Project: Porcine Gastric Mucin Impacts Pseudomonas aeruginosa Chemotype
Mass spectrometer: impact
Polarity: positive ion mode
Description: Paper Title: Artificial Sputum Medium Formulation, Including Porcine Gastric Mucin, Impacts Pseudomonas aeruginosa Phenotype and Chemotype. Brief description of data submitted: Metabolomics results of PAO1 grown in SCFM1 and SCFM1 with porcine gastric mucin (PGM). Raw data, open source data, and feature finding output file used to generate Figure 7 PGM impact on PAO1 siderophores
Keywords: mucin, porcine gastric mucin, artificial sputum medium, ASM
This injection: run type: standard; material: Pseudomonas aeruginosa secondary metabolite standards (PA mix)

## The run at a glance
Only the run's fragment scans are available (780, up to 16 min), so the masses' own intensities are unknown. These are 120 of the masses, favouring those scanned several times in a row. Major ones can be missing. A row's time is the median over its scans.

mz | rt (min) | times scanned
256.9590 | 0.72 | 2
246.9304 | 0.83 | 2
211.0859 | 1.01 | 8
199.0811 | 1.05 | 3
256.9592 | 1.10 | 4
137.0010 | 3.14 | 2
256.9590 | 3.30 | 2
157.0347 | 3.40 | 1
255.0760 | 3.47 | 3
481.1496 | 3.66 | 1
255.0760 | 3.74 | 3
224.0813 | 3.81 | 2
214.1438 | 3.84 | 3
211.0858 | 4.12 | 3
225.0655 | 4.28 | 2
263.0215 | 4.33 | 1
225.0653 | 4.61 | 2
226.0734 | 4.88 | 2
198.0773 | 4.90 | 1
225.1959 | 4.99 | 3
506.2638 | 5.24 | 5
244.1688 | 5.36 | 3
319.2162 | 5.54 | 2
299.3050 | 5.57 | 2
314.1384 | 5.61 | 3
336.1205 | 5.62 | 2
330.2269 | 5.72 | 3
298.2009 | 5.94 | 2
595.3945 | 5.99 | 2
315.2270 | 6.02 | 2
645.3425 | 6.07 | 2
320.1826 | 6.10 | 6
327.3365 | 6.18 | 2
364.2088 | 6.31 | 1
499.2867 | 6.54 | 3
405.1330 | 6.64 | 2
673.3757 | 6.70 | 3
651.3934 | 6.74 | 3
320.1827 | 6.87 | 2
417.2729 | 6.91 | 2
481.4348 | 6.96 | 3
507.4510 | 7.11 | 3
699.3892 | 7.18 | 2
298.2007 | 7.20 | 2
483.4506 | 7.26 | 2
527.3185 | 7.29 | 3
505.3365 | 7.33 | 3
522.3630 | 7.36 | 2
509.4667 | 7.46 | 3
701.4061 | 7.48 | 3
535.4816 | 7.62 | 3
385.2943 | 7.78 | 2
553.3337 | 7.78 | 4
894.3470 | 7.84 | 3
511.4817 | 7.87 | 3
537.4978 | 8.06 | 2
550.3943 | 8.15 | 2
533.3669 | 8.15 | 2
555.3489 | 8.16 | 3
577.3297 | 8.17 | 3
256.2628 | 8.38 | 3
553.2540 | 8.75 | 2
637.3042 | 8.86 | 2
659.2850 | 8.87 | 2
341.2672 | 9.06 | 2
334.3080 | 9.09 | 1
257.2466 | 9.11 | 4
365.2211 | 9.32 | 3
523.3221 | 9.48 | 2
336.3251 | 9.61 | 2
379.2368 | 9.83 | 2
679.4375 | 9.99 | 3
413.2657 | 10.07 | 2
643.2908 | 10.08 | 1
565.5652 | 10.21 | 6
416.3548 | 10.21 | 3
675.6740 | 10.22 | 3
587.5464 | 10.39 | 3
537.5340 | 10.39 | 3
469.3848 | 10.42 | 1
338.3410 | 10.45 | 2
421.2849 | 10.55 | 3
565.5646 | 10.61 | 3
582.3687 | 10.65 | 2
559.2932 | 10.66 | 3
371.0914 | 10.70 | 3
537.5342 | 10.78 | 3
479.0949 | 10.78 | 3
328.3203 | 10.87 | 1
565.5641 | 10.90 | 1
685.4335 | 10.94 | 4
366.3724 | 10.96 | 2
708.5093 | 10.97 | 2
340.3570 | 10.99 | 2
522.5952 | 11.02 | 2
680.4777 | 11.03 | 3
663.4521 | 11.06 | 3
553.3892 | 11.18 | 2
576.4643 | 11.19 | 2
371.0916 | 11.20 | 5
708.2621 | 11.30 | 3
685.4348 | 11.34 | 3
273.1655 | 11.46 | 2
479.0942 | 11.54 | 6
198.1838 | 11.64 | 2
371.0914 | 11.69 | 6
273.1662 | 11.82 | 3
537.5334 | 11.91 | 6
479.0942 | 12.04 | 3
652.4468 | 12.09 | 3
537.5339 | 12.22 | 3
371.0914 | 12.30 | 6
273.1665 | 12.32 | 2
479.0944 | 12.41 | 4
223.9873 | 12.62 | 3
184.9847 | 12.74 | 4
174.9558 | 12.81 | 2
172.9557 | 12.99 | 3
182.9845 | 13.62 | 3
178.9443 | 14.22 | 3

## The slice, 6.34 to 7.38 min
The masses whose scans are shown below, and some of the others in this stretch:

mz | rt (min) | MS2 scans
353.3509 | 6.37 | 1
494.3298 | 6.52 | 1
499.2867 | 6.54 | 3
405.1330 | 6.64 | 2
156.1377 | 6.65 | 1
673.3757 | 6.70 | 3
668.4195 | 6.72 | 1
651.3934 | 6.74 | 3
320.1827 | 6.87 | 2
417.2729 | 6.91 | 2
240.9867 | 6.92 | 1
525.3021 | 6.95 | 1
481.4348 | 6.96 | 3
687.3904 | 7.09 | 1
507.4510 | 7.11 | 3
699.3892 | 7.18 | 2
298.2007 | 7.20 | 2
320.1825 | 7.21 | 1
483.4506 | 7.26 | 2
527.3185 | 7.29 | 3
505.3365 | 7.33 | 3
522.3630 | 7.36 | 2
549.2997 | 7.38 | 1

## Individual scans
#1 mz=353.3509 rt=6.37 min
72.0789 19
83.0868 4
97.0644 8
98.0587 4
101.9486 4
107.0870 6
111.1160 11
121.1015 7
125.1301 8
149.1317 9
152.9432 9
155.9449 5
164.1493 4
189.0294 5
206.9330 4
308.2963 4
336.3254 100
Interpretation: Ranked ion formulas (unconfirmed): C22H45N2O+, score 0.63. The first would be C22H44N2O as [M+H]+. Assuming C22H45N2O+: peaks explained: 336.3254 C22H42NO+, 149.1317 C11H17+, 121.1015 C9H13+, 111.1160 C8H15+, 97.0644 C6H9O+. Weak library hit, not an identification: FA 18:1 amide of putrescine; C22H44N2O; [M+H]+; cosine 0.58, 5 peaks.

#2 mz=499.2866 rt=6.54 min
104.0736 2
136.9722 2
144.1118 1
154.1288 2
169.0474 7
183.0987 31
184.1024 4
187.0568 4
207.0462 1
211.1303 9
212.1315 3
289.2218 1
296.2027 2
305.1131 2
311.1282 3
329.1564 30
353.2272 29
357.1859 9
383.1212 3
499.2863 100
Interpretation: Tentatively CCCCCCCC(CC(=O)O)OC(=O)CC(CCCCC)OC1OC(C)C(O)C(O)C1O or a related isomer (C24H44O9, [M+Na]+). Estimated probability 0.52. Class: Fatty Acyls.
Possible structures for C24H44O9 [M+Na]+ (probability): CCCCCCCC(CC(=O)O)OC(=O)CC(CCCCC)OC1OC(C)C(O)C(O)C1O, p=0.14 | CCCCCCCC(CC(=O)OC(CCCCC)CC(=O)O)OC1OC(C)C(O)C(O)C1O (in silico), p=0.05 | other, p=0.81
Assigned peaks: m/z 499.2863 C24H44NaO9+ precursor | m/z 329.1564 C14H26NaO7+ | m/z 211.1303 C10H20NaO3+ | m/z 207.0462 C5H12NaO7+ | m/z 187.0568 C6H12NaO5+ | m/z 183.0987 C8H16NaO3+ | m/z 169.0474 C6H10NaO4+

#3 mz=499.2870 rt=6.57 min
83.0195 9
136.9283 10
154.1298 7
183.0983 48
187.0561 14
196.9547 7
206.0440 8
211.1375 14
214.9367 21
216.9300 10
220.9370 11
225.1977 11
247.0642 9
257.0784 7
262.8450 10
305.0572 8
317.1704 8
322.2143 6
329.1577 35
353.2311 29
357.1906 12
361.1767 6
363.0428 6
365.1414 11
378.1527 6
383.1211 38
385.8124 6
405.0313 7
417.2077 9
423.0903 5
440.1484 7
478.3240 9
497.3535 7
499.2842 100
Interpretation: Best ion formula, uncertain: C24H44NaO9+.

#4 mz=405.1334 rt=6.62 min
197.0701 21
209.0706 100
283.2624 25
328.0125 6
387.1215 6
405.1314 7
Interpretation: No confident match or formula.

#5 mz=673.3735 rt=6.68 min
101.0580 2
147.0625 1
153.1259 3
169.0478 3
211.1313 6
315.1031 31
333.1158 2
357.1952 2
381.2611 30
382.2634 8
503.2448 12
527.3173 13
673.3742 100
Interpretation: Tentatively Rha-Rha-C10-C10, CCCCCCCC(CC(=O)O)OC(=O)CC(CCCCCCC)OC1OC(C)C(O)C(O)C1OC1OC(C)C(O)C(O)C1O or a related isomer (C32H58O13, [M+Na]+). Estimated probability 0.65. Class: Fatty Acyls.
Assigned peaks: m/z 673.3742 C32H58NaO13+ precursor | m/z 527.3173 C26H48NaO9+ | m/z 503.2448 C22H40NaO11+ | m/z 315.1031 C12H20NaO8+

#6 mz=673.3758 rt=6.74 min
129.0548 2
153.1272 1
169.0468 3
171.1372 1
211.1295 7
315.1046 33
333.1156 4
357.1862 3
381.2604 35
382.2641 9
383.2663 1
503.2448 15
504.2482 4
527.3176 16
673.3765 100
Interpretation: Tentatively Rha-Rha-C10-C10, CCCCCCCC(CC(=O)O)OC(=O)CC(CCCCCCC)OC1OC(C)C(O)C(O)C1OC1OC(C)C(O)C(O)C1O or a related isomer (C32H58O13, [M+Na]+). Estimated probability 0.67. Class: Fatty Acyls.
Assigned peaks: m/z 673.3765 C32H58NaO13+ precursor | m/z 527.3176 C26H48NaO9+ | m/z 503.2448 C22H40NaO11+ | m/z 381.2604 C20H38NaO5+ | m/z 357.1862 C16H30NaO7+ | m/z 333.1156 C12H22NaO9+ | m/z 315.1046 C12H20NaO8+ | m/z 211.1295 C10H20NaO3+ | m/z 171.1372 C10H19O2+ | m/z 169.0468 C6H10NaO4+ | m/z 153.1272 C10H17O+ | m/z 129.0548 C6H9O3+

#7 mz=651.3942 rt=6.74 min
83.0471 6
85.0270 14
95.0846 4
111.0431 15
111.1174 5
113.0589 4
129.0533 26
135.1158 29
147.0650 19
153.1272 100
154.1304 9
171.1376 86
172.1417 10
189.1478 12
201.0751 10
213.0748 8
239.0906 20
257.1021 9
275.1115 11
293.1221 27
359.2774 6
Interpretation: Comes out with scan 5, and together they fit one molecule, C32H58O13, as [M+Na]+ there and [M+H]+ here. So this ion is probably C32H59O13+.
Possible structures for C32H58O13 [M+H]+ (probability): Rha-Rha-C10-C10, CCCCCCCC(CC(=O)O)OC(=O)CC(CCCCCCC)OC1OC(C)C(O)C(O)C1OC1OC(C)C(O)C(O)C1O, p=0.49 | CCCCCCCC(CC(=O)O)OC(=O)CC(CCCCCCC)OC1OC(C)C(O)C(OC2OC(C)C(O)C(O)C2O)C1O, p=0.08 | other, p=0.43
Assigned peaks: m/z 359.2774 C20H39O5+ | m/z 293.1221 C12H21O8+ | m/z 275.1115 C12H19O7+ | m/z 257.1021 C12H17O6+ | m/z 239.0906 C12H15O5+ | m/z 213.0748 C10H13O5+ | m/z 201.0751 C9H13O5+ | m/z 189.1478 C10H21O3+ | m/z 171.1376 C10H19O2+ | m/z 153.1272 C10H17O+ | m/z 147.0650 C6H11O4+ | m/z 135.1158 C10H15+ | m/z 113.0589 C6H9O2+ | m/z 111.1174 C8H15+ | m/z 111.0431 C6H7O2+ | m/z 95.0846 C7H11+

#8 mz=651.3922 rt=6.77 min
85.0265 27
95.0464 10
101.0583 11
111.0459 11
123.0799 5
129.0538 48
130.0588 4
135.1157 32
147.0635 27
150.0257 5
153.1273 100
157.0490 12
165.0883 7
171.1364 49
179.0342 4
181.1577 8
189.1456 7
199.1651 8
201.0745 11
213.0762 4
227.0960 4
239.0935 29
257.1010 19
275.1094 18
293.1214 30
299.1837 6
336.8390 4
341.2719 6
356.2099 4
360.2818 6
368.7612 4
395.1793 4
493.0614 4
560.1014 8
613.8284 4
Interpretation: Comes out with scan 5, and the two masses fit one molecule, C32H58O13, as [M+Na]+ there and [M+H]+ here. So this ion is probably C32H59O13+.
Assigned peaks: m/z 299.1837 C16H27O5+ | m/z 293.1214 C12H21O8+ | m/z 257.1010 C12H17O6+ | m/z 213.0762 C10H13O5+ | m/z 201.0745 C9H13O5+ | m/z 181.1577 C12H21O+ | m/z 179.0342 C9H7O4+ | m/z 157.0490 C7H9O4+ | m/z 153.1273 C10H17O+ | m/z 135.1157 C10H15+ | m/z 129.0538 C6H9O3+ | m/z 123.0799 C8H11O+

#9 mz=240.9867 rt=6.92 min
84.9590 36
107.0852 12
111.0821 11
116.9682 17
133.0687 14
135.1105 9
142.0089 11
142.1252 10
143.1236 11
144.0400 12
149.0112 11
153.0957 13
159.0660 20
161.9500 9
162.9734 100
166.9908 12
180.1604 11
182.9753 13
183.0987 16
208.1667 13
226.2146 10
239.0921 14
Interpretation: Unknown.

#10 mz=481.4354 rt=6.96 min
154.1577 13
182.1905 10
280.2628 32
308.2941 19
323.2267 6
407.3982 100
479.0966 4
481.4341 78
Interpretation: Level 4: C29H56N2O3 | [M+H]+.
Assigned peaks: m/z 481.4341 C29H57N2O3+ precursor | m/z 407.3982 C26H51N2O+ loss of C3H6O2 | m/z 308.2941 C20H38NO+ | m/z 280.2628 C18H34NO+ | m/z 182.1905 C12H24N+ | m/z 154.1577 C10H20N+

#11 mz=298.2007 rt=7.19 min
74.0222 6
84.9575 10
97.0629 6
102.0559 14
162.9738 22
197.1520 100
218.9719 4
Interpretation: Ion formula C16H28NO4+; adduct and structure open. This scan alone may not settle the call.

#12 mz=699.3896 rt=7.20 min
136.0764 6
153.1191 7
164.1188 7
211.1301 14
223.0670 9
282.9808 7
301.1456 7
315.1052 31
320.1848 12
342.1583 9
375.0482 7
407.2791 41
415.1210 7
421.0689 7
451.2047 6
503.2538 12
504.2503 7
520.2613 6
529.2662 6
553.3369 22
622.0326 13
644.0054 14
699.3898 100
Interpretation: C34H60NaO13+; most likely C34H60O13 as [M+Na]+. No structure assigned. Estimated probability 0.92. Class: Fatty Acyls. This scan alone may not settle the call.
Possible structures for C34H60O13 [M+Na]+ (probability): CCCCCCCC=CC(CC(=O)O)OC(=O)CC(CCCCCCC)OC1OC(C)C(O)C(O)C1OC1OC(C)C(O)C(O)C1O (in silico), p=0.11 | other, p=0.89
Assigned peaks: m/z 699.3898 C34H60NaO13+ precursor | m/z 553.3369 C30H49O9+ | m/z 415.1210 C16H24NaO11+ | m/z 407.2791 C24H39O5+ | m/z 315.1052 C12H20NaO8+ | m/z 211.1301 C10H20NaO3+ | m/z 164.1188 C11H16O+•

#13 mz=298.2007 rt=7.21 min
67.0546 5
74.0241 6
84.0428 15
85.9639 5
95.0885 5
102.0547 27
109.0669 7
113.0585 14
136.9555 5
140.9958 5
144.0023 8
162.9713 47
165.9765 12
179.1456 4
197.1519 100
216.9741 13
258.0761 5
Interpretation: Ion formula C16H28NO4+; adduct and structure open.

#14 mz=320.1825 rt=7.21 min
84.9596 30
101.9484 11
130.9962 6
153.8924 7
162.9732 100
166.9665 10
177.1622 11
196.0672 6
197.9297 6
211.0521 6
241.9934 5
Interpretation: Ion formula C16H27NNaO4+; adduct and structure open. Another ion of the same compound would help confirm this. Some main peaks are unassigned, so the spectrum may be mixed.

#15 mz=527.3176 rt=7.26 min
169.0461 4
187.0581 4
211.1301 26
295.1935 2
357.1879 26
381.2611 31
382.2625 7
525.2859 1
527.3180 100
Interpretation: [M+Na]+ of C26H48O9; probably Rha-C10-C10, CCCCCCCC(CC(=O)O)OC(=O)CC(CCCCCCC)OC1OC(C)C(O)C(O)C1O or a near isomer. Estimated probability 0.80. Class: Fatty Acyls.
Assigned peaks: m/z 527.3180 C26H48NaO9+ precursor | m/z 381.2611 C20H38NaO5+ | m/z 357.1879 C16H30NaO7+ | m/z 211.1301 C10H20NaO3+ | m/z 187.0581 C6H12NaO5+ | m/z 169.0461 C6H10NaO4+

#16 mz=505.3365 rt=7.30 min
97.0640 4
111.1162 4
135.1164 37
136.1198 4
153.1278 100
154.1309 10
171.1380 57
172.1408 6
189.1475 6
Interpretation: Comes out with scan 15, and the two masses fit one molecule, C26H48O9, as [M+Na]+ there and [M+H]+ here. [M+H]+, C26H48O9, CCCCCCCC(CC(=O)O)OC(=O)CC(CCCCCCC)OC1OC(C)C(O)C(O)C1O, Rha-C10-C10 [level 2] Isomers are not excluded. Compound class: Fatty Acyls.
Assigned peaks: m/z 189.1475 C10H21O3+ | m/z 171.1380 C10H19O2+ | m/z 153.1278 C10H17O+ | m/z 135.1164 C10H15+ | m/z 111.1162 C8H15+ | m/z 97.0640 C6H9O+

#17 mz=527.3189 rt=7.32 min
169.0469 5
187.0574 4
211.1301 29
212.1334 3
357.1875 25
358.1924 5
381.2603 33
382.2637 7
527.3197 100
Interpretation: [M+Na]+ of C26H48O9; probably Rha-C10-C10, CCCCCCCC(CC(=O)O)OC(=O)CC(CCCCCCC)OC1OC(C)C(O)C(O)C1O or a near isomer. Estimated probability 0.81. Class: Fatty Acyls.
Assigned peaks: m/z 527.3197 C26H48NaO9+ precursor | m/z 381.2603 C20H38NaO5+ | m/z 357.1875 C16H30NaO7+ | m/z 211.1301 C10H20NaO3+ | m/z 187.0574 C6H12NaO5+ | m/z 169.0469 C6H10NaO4+

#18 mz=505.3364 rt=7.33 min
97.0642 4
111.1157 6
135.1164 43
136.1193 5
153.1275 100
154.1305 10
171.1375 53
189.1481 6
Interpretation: Elutes with scan 15, and the two masses fit one molecule, C26H48O9, as [M+Na]+ there and [M+H]+ here. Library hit: Rha-C10-C10; C26H48O9; [M+H]+; CCCCCCCC(CC(=O)O)OC(=O)CC(CCCCCCC)OC1OC(C)C(O)C(O)C1O. Stereochemistry is not determined. Belongs to Lipids and lipid-like molecules > Fatty Acyls.
Assigned peaks: m/z 189.1481 C10H21O3+ | m/z 171.1375 C10H19O2+ | m/z 153.1275 C10H17O+ | m/z 135.1164 C10H15+ | m/z 111.1157 C8H15+ | m/z 97.0642 C6H9O+

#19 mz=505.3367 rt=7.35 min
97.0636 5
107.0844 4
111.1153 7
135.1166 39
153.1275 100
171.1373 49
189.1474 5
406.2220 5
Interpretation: Elutes with scan 15, and together they fit one molecule, C26H48O9, as [M+Na]+ there and [M+H]+ here. Level 2: Rha-C10-C10 | C26H48O9 | [M+H]+ | CCCCCCCC(CC(=O)O)OC(=O)CC(CCCCCCC)OC1OC(C)C(O)C(O)C1O Regioisomers cannot be ruled out by MS2. (Fatty Acyls).
Assigned peaks: m/z 189.1474 C10H21O3+ | m/z 171.1373 C10H19O2+ | m/z 153.1275 C10H17O+ | m/z 135.1166 C10H15+ | m/z 107.0844 C8H11+ | m/z 97.0636 C6H9O+

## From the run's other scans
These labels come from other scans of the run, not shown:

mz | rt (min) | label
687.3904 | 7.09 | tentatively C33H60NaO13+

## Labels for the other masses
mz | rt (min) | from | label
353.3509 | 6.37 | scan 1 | unknown
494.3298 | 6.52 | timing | probably [M+NH4]+ of the molecule that gives 499.2867 (C24H44O9)
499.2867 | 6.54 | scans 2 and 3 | tentatively CCCCCCCC(CC(=O)O)OC(=O)CC(CCCCC)OC1OC(C)C(O)C(O)C1O or an isomer, C24H44O9 [M+Na]+
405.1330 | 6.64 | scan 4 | unknown
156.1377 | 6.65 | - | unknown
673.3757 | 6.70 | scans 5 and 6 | tentatively Rha-Rha-C10-C10 or an isomer, C32H58O13 [M+Na]+
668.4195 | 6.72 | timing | probably [M+NH4]+ of the molecule that gives 673.3757 (tentatively Rha-Rha-C10-C10 or an isomer)
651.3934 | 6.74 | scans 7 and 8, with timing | probably [M+H]+ of the molecule that gives 673.3757 (tentatively Rha-Rha-C10-C10 or an isomer)
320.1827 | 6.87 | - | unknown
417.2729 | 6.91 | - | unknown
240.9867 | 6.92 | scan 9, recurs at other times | unknown (perhaps background, or a peak's tail)
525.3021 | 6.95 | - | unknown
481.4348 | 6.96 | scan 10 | probably C29H56N2O3 [M+H]+
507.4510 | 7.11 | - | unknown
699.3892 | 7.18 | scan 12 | probably C34H60O13 [M+Na]+
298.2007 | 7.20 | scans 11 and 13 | probably C16H28NO4+
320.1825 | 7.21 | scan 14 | probably C16H27NNaO4+ (the spectrum may be mixed)
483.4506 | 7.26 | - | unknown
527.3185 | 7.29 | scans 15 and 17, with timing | probably [M+Na]+ of the molecule that gives 505.3365 (putatively Rha-C10-C10 or an isomer)
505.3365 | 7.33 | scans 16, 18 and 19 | putatively Rha-C10-C10 or an isomer, C26H48O9 [M+H]+
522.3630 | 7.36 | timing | probably [M+NH4]+ of the molecule that gives 505.3365 (putatively Rha-C10-C10 or an isomer)
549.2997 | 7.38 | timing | probably [M+2Na-H]+ of the molecule that gives 505.3365 (putatively Rha-C10-C10 or an isomer)

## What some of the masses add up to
- At 6.54 min, 2 masses probably come from one molecule, tentatively CCCCCCCC(CC(=O)O)OC(=O)CC(CCCCC)OC1OC(C)C(O)C(O)C1O or an isomer (C24H44O9): 499.2867 [M+Na]+ and 494.3298 [M+NH4]+.
- At 6.70 min, 3 masses probably come from one molecule, tentatively Rha-Rha-C10-C10 or an isomer (C32H58O13): 673.3757 [M+Na]+, 651.3934 [M+H]+ and 668.4195 [M+NH4]+.
- At 7.33 min, 4 masses probably come from one molecule, putatively Rha-C10-C10 or an isomer (C26H48O9): 505.3365 [M+H]+, 527.3185 [M+Na]+, 522.3630 [M+NH4]+ and 549.2997 [M+2Na-H]+.